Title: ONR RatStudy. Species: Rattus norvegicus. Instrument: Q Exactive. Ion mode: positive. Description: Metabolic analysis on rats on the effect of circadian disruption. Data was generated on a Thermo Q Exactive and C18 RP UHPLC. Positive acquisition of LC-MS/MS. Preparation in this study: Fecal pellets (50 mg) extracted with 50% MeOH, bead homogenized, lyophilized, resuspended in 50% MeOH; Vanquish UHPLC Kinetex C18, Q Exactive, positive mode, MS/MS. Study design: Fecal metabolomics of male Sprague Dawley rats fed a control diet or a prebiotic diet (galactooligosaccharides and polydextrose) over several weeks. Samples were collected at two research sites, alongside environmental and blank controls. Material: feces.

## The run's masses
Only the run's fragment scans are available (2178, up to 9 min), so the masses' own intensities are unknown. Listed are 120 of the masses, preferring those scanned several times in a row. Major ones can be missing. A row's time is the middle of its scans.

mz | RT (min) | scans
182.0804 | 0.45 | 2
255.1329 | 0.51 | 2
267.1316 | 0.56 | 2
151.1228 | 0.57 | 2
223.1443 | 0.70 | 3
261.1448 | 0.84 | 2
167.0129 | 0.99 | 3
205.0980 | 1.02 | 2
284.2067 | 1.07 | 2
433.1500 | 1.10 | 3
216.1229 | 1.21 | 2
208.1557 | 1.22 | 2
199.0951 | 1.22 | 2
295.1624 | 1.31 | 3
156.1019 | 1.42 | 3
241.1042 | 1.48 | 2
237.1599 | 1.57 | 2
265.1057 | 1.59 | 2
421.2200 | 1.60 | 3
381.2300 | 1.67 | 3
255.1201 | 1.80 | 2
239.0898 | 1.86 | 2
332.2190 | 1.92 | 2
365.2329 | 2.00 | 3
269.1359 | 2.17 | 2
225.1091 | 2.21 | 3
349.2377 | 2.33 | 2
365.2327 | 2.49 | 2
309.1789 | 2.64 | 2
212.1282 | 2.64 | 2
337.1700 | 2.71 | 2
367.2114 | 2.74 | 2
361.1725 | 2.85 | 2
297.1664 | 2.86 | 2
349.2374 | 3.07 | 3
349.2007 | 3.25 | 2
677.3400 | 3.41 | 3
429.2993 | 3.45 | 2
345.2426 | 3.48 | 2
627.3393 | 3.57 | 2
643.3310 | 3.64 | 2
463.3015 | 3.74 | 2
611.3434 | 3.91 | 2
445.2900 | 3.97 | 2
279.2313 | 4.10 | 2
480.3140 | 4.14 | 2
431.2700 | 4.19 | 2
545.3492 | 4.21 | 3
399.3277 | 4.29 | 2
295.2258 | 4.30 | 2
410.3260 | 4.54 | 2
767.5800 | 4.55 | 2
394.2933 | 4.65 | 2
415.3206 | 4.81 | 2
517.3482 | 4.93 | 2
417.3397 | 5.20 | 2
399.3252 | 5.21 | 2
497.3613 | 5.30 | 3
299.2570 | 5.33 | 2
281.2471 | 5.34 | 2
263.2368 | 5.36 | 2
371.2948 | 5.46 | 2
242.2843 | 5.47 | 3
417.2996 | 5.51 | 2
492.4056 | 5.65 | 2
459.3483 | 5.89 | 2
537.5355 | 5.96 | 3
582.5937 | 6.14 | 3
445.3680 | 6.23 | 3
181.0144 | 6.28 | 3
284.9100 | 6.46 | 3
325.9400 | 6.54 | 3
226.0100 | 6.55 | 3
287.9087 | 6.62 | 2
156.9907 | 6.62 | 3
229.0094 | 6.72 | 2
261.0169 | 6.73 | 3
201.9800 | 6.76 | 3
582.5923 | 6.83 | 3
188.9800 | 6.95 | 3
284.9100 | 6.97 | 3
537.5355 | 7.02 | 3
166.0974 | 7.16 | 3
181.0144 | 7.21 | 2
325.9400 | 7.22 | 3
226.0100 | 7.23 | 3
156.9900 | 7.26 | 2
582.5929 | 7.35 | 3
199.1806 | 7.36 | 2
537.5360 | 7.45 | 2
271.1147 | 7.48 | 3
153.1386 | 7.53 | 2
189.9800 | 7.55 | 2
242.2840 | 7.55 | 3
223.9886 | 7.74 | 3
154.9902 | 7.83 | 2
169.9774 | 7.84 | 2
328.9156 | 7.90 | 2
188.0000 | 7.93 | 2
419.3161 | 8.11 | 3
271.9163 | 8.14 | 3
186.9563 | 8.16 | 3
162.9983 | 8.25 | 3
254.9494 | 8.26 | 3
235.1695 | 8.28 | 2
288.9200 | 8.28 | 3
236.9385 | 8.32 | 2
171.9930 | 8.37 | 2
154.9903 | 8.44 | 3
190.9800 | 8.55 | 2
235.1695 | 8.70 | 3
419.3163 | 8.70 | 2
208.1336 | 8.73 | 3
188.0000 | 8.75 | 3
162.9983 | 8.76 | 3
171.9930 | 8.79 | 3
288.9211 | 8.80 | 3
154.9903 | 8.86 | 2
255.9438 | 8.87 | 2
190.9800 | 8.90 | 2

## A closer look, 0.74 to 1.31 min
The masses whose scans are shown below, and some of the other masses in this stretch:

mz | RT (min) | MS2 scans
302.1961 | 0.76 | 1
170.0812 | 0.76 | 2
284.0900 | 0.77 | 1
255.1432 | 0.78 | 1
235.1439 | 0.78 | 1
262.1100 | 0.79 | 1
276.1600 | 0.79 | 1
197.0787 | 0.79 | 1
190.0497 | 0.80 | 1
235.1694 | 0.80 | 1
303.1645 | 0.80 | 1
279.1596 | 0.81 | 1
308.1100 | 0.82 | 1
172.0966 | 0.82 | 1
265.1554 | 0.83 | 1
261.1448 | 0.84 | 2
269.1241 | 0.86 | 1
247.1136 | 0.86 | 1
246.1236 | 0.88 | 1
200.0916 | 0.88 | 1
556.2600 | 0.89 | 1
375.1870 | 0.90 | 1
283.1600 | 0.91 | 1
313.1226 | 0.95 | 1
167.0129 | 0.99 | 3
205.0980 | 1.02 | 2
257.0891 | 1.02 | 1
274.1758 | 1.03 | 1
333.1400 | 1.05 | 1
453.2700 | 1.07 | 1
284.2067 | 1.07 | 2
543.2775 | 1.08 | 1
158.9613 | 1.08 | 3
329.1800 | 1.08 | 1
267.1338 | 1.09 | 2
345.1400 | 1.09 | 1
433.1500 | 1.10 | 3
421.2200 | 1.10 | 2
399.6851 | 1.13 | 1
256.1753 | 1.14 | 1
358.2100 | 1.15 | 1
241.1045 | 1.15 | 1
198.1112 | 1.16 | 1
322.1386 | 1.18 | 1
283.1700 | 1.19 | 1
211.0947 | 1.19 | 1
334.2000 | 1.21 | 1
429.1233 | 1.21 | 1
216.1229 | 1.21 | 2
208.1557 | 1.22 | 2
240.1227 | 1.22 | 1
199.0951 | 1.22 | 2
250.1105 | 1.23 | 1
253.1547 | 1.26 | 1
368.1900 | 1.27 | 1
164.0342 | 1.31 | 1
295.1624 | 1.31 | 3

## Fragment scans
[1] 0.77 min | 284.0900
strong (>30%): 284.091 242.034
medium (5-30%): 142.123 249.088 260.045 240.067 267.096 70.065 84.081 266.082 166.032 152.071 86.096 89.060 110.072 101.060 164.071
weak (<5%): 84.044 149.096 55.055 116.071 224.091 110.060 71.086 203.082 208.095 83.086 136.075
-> Tentative composition C14H15NNaO4+. This ion alone may not settle the call.

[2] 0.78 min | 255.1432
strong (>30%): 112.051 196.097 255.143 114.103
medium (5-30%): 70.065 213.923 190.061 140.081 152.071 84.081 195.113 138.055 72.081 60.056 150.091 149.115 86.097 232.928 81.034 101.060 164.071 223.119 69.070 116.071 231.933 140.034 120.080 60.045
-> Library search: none. No confident formula. By mass alone: 140.081 C6H10N3O+, 140.034 C6H6NO3+, 120.080 C8H10N+, 116.071 C5H10NO2+, 86.097 C5H12N+, 84.081 C5H10N+, 72.081 C4H10N+, 70.065 C4H8N+, 69.070 C5H9+, 60.045 C2H6NO+. Often a marker: 70.065 (proline immonium); isomers are possible.

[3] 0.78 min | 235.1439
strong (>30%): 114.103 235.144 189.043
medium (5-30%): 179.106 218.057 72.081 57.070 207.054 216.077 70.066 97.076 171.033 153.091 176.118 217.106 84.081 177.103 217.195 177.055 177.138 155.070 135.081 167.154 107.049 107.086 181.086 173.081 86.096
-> Tentative composition C13H19N2O2+.

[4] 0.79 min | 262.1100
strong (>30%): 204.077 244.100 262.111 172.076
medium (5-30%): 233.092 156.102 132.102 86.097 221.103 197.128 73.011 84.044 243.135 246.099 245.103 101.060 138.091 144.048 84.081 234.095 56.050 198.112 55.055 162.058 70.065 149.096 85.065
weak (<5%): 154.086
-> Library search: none. No confident formula. Mass differences fit H2O to 244.100. By mass alone: 86.097 C5H12N+, 84.081 C5H10N+, 84.044 C4H6NO+, 70.065 C4H8N+, 56.050 C3H6N+, 55.055 C4H7+. Often a marker: 86.097 (leucine or isoleucine immonium), 84.044 (glutamate or glutamine fragment); isomers are possible.

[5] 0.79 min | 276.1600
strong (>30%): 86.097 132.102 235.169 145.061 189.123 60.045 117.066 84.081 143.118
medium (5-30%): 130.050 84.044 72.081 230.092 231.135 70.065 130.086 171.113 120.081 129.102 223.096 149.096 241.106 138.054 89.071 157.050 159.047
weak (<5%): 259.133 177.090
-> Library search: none. No confident formula. By mass alone: 130.050 C5H8NO3+, 120.081 C8H10N+, 89.071 C3H9N2O+, 86.097 C5H12N+, 84.081 C5H10N+, 84.044 C4H6NO+, 72.081 C4H10N+, 70.065 C4H8N+, 60.045 C2H6NO+. Often a marker: 86.097 (leucine or isoleucine immonium), 84.081 (lysine or pipecolate immonium); isomers are possible.

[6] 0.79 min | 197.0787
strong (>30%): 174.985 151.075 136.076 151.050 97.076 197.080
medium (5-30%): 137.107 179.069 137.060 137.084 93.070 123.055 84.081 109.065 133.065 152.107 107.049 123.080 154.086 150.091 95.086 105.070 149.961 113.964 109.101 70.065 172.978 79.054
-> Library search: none. No confident formula. Mass differences fit H2O to 179.069. By mass alone: 95.086 C7H11+.

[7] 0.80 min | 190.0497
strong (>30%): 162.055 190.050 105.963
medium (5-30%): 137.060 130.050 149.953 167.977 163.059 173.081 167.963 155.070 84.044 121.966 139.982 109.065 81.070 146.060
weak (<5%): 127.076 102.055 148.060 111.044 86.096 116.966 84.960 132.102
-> Tentatively Kynurenic acid, O=C(O)c1cc(=O)c2ccccc2[nH]1 or a related isomer (C10H7NO3, [M+H]+).

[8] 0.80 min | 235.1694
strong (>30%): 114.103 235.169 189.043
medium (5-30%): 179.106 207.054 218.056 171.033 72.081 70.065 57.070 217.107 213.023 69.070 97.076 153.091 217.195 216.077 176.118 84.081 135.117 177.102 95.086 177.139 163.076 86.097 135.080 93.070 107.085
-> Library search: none. No confident formula. Mass differences fit C4H8 to 179.106. By mass alone: 135.117 C10H15+, 107.085 C8H11+, 95.086 C7H11+, 93.070 C7H9+, 86.097 C5H12N+, 84.081 C5H10N+, 72.081 C4H10N+, 70.065 C4H8N+, 69.070 C5H9+, 57.070 C4H9+.

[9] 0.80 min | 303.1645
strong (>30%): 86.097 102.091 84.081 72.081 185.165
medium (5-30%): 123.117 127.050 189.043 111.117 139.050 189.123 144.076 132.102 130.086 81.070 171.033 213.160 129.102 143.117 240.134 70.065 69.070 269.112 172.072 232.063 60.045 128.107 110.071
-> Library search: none. No confident formula. By mass alone: 144.076 C5H10N3O2+, 139.050 C6H7N2O2+, 127.050 C5H7N2O2+, 123.117 C9H15+, 86.097 C5H12N+, 84.081 C5H10N+, 81.070 C6H9+, 72.081 C4H10N+, 70.065 C4H8N+, 69.070 C5H9+, 60.045 C2H6NO+. Often a marker: 86.097 (leucine or isoleucine immonium), 84.081 (lysine or pipecolate immonium); isomers are possible.

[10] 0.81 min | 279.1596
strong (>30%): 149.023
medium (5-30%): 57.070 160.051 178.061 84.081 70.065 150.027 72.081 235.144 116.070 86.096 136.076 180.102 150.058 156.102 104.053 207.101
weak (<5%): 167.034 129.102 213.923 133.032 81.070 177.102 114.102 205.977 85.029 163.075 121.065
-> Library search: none. No confident formula. By mass alone: 116.070 C5H10NO2+, 86.096 C5H12N+, 84.081 C5H10N+, 72.081 C4H10N+, 70.065 C4H8N+, 57.070 C4H9+. Often a marker: 84.081 (lysine or pipecolate immonium); isomers are possible.

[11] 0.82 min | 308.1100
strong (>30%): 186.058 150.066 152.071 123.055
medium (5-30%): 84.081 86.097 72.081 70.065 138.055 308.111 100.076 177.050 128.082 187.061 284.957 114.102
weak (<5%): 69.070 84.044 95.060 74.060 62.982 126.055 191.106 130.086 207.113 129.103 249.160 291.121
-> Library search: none. No confident formula. By mass alone: 86.097 C5H12N+, 84.081 C5H10N+, 72.081 C4H10N+, 70.065 C4H8N+. Often a marker: 86.097 (leucine or isoleucine immonium), 84.081 (lysine or pipecolate immonium); isomers are possible.

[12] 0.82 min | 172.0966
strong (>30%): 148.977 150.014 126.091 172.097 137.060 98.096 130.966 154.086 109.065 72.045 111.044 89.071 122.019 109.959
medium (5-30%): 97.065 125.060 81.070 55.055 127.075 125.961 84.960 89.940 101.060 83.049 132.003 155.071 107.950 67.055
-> C8H14NO3+; most likely C8H13NO3 as [M+H]+. No structure assigned. Confidence 0.76.
Peaks:
55.055: C4H7+
67.055: C5H7+
72.045: C3H6NO+
81.070: C6H9+ (C2H5NO3 lost)
83.049: C5H7O+ (C3H7NO2 lost)
97.065: C6H9O+ (C2H5NO2 lost)
98.096: C6H12N+ (C2H2O3 lost)
101.060: C5H9O2+ (C3H5NO lost)
109.065: C7H9O+ (CH5NO2 lost)
111.044: C6H7O2+ (C2H7NO lost)
125.060: C7H9O2+ (CH5NO lost)
126.091: C7H12NO+ (CH2O2 lost)
127.075: C7H11O2+ (CH3NO lost)
137.060: C8H9O2+ (H2O + NH3 lost)
154.086: C8H12NO2+ (H2O lost)
155.071: C8H11O3+ (NH3 lost)
172.097: precursor

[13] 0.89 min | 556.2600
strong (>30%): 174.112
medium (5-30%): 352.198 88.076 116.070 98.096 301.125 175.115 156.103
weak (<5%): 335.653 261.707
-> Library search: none. No confident formula. By mass alone: 156.103 C8H14NO2+, 116.070 C5H10NO2+, 98.096 C6H12N+, 88.076 C4H10NO+.

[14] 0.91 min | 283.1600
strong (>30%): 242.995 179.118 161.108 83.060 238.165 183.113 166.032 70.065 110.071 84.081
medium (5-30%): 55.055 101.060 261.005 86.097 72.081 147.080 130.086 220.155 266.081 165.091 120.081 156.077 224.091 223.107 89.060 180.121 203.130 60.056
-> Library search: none. No confident formula. By mass alone: 120.081 C8H10N+, 86.097 C5H12N+, 84.081 C5H10N+, 83.060 C4H7N2+, 72.081 C4H10N+, 70.065 C4H8N+, 55.055 C4H7+. Often a marker: 86.097 (leucine or isoleucine immonium), 84.081 (lysine or pipecolate immonium), 70.065 (proline immonium); isomers are possible.

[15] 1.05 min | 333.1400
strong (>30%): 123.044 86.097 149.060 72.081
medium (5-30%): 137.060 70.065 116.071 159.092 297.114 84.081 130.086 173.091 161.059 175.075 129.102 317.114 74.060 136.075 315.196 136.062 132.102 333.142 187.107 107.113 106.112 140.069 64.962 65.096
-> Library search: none. No confident formula. By mass alone: 116.071 C5H10NO2+, 86.097 C5H12N+, 84.081 C5H10N+, 74.060 C3H8NO+, 72.081 C4H10N+, 70.065 C4H8N+. Often a marker: 86.097 (leucine or isoleucine immonium), 70.065 (proline immonium); isomers are possible.

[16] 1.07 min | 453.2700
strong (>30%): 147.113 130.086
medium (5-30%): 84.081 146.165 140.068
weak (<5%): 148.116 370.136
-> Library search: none. No confident formula. By mass alone: 146.165 C7H20N3+, 84.081 C5H10N+. Often a marker: 84.081 (lysine or pipecolate immonium); isomers are possible.

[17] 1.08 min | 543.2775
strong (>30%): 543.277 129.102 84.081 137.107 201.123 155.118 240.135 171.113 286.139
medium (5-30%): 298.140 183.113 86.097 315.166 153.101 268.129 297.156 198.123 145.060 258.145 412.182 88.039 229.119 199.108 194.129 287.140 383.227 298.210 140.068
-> Tentative composition C23H39N6O9+. This spectrum alone may not be enough to confirm it. Confidence 0.70.
Peaks:
84.081: C5H10N+
86.097: C5H12N+
88.039: C3H6NO2+
129.102: C6H13N2O+
137.107: C8H13N2+
145.060: C5H9N2O3+
153.101: C8H13N2O+
155.118: C8H15N2O+
171.113: C8H15N2O2+
183.113: C9H15N2O2+
194.129: C10H16N3O+
198.123: C9H16N3O2+
199.108: C9H15N2O3+
201.123: C9H17N2O3+
240.135: C11H18N3O3+
258.145: C11H20N3O4+
268.129: C12H18N3O4+
286.139: C12H20N3O5+
298.140: C13H20N3O5+
412.182: C17H26N5O7+
543.277: precursor

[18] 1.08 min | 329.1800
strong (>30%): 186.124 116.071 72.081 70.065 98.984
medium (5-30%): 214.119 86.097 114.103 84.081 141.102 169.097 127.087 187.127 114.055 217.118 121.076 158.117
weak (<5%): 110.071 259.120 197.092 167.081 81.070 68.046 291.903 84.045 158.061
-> Tentatively Asn-Val-Pro, CC(C)C(NC(=O)C(N)CC(N)=O)C(=O)N1CCCC1C(=O)O or a related isomer (C14H24N4O5, [M+H]+). Confidence 0.68. Likely class: Carboxylic acids and derivatives.
Peaks:
70.065: C4H8N+
72.081: C4H10N+
84.081: C5H10N+
86.097: C5H12N+
110.071: C5H8N3+
114.055: C5H8NO2+
114.103: C5H12N3+
116.071: C5H10NO2+
121.076: C7H9N2+
127.087: C6H11N2O+
141.102: C7H13N2O+
158.117: C8H16NO2+
167.081: C8H11N2O2+
169.097: C8H13N2O2+
186.124: C8H16N3O2+
197.092: C9H13N2O3+
214.119: C9H16N3O3+
217.118: C9H17N2O4+
259.120: C13H15N4O2+

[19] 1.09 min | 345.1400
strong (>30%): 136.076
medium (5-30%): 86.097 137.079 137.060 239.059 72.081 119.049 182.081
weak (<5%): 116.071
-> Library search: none. Tentative formulas, best first: C13H21N4O7+ 0.09. By mass alone: 86.097 C5H12N+, 72.081 C4H10N+.

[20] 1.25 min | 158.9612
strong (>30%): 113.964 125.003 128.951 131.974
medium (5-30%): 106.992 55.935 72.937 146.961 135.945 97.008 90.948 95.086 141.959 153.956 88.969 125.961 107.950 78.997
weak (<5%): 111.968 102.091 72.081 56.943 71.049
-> Reads as inorganic or metal-containing ion. Confidence 0.80.

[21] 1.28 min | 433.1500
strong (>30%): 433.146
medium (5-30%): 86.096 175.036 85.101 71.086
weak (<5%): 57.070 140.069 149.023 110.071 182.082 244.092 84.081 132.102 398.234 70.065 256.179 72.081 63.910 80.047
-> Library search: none. Tentative formulas, best first: C23H21N4O5+ 0.10. By mass alone: 86.096 C5H12N+, 85.101 C6H13+, 84.081 C5H10N+, 72.081 C4H10N+, 71.086 C5H11+, 70.065 C4H8N+, 57.070 C4H9+. Often a marker: 86.096 (leucine or isoleucine immonium), 84.081 (lysine or pipecolate immonium), 70.065 (proline immonium); isomers are possible.

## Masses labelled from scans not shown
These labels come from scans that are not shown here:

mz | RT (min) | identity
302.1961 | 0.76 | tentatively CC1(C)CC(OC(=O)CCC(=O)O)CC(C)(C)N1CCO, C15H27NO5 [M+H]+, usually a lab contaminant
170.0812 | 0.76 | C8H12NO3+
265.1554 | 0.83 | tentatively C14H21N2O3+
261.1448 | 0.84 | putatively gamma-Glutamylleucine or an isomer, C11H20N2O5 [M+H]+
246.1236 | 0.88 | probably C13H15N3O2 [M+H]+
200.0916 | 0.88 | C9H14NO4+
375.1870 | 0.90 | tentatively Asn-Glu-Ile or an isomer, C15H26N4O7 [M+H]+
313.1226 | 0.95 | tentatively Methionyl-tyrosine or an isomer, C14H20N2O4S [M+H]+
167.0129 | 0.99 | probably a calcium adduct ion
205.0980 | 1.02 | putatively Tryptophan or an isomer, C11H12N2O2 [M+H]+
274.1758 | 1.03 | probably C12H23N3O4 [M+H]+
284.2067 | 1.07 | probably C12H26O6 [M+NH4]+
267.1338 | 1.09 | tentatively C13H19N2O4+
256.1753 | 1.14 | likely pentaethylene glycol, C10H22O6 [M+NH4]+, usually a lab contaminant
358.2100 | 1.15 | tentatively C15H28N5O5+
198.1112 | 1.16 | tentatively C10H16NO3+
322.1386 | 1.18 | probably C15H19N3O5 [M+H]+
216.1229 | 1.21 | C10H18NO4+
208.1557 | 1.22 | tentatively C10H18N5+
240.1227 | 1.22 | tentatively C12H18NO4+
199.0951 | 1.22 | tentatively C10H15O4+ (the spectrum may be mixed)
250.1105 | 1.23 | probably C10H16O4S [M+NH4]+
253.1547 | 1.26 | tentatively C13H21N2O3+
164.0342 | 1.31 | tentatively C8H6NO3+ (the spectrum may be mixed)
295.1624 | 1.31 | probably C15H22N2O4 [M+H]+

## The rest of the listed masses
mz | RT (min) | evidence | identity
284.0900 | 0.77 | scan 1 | tentatively C14H15NNaO4+
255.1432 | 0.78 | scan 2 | not assigned
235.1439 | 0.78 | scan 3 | tentatively C13H19N2O2+
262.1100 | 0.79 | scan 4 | not assigned
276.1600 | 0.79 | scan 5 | not assigned
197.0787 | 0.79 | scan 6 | not assigned
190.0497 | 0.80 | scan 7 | tentatively Kynurenic acid or an isomer, C10H7NO3 [M+H]+
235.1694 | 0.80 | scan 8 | not assigned
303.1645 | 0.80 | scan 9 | not assigned
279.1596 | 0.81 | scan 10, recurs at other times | not assigned (perhaps background, or a peak's tail)
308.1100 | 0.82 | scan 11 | not assigned
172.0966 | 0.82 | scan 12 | probably C8H13NO3 [M+H]+
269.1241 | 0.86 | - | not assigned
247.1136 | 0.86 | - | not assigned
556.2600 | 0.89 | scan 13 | not assigned
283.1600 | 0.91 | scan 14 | not assigned
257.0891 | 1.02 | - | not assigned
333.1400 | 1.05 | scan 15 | not assigned
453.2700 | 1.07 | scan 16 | not assigned
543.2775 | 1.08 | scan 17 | tentatively C23H39N6O9+
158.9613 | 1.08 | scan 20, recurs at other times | probably an inorganic or metal-containing ion (perhaps background, or a peak's tail)
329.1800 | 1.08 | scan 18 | tentatively Asn-Val-Pro or an isomer, C14H24N4O5 [M+H]+
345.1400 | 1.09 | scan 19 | not assigned
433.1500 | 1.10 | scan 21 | not assigned
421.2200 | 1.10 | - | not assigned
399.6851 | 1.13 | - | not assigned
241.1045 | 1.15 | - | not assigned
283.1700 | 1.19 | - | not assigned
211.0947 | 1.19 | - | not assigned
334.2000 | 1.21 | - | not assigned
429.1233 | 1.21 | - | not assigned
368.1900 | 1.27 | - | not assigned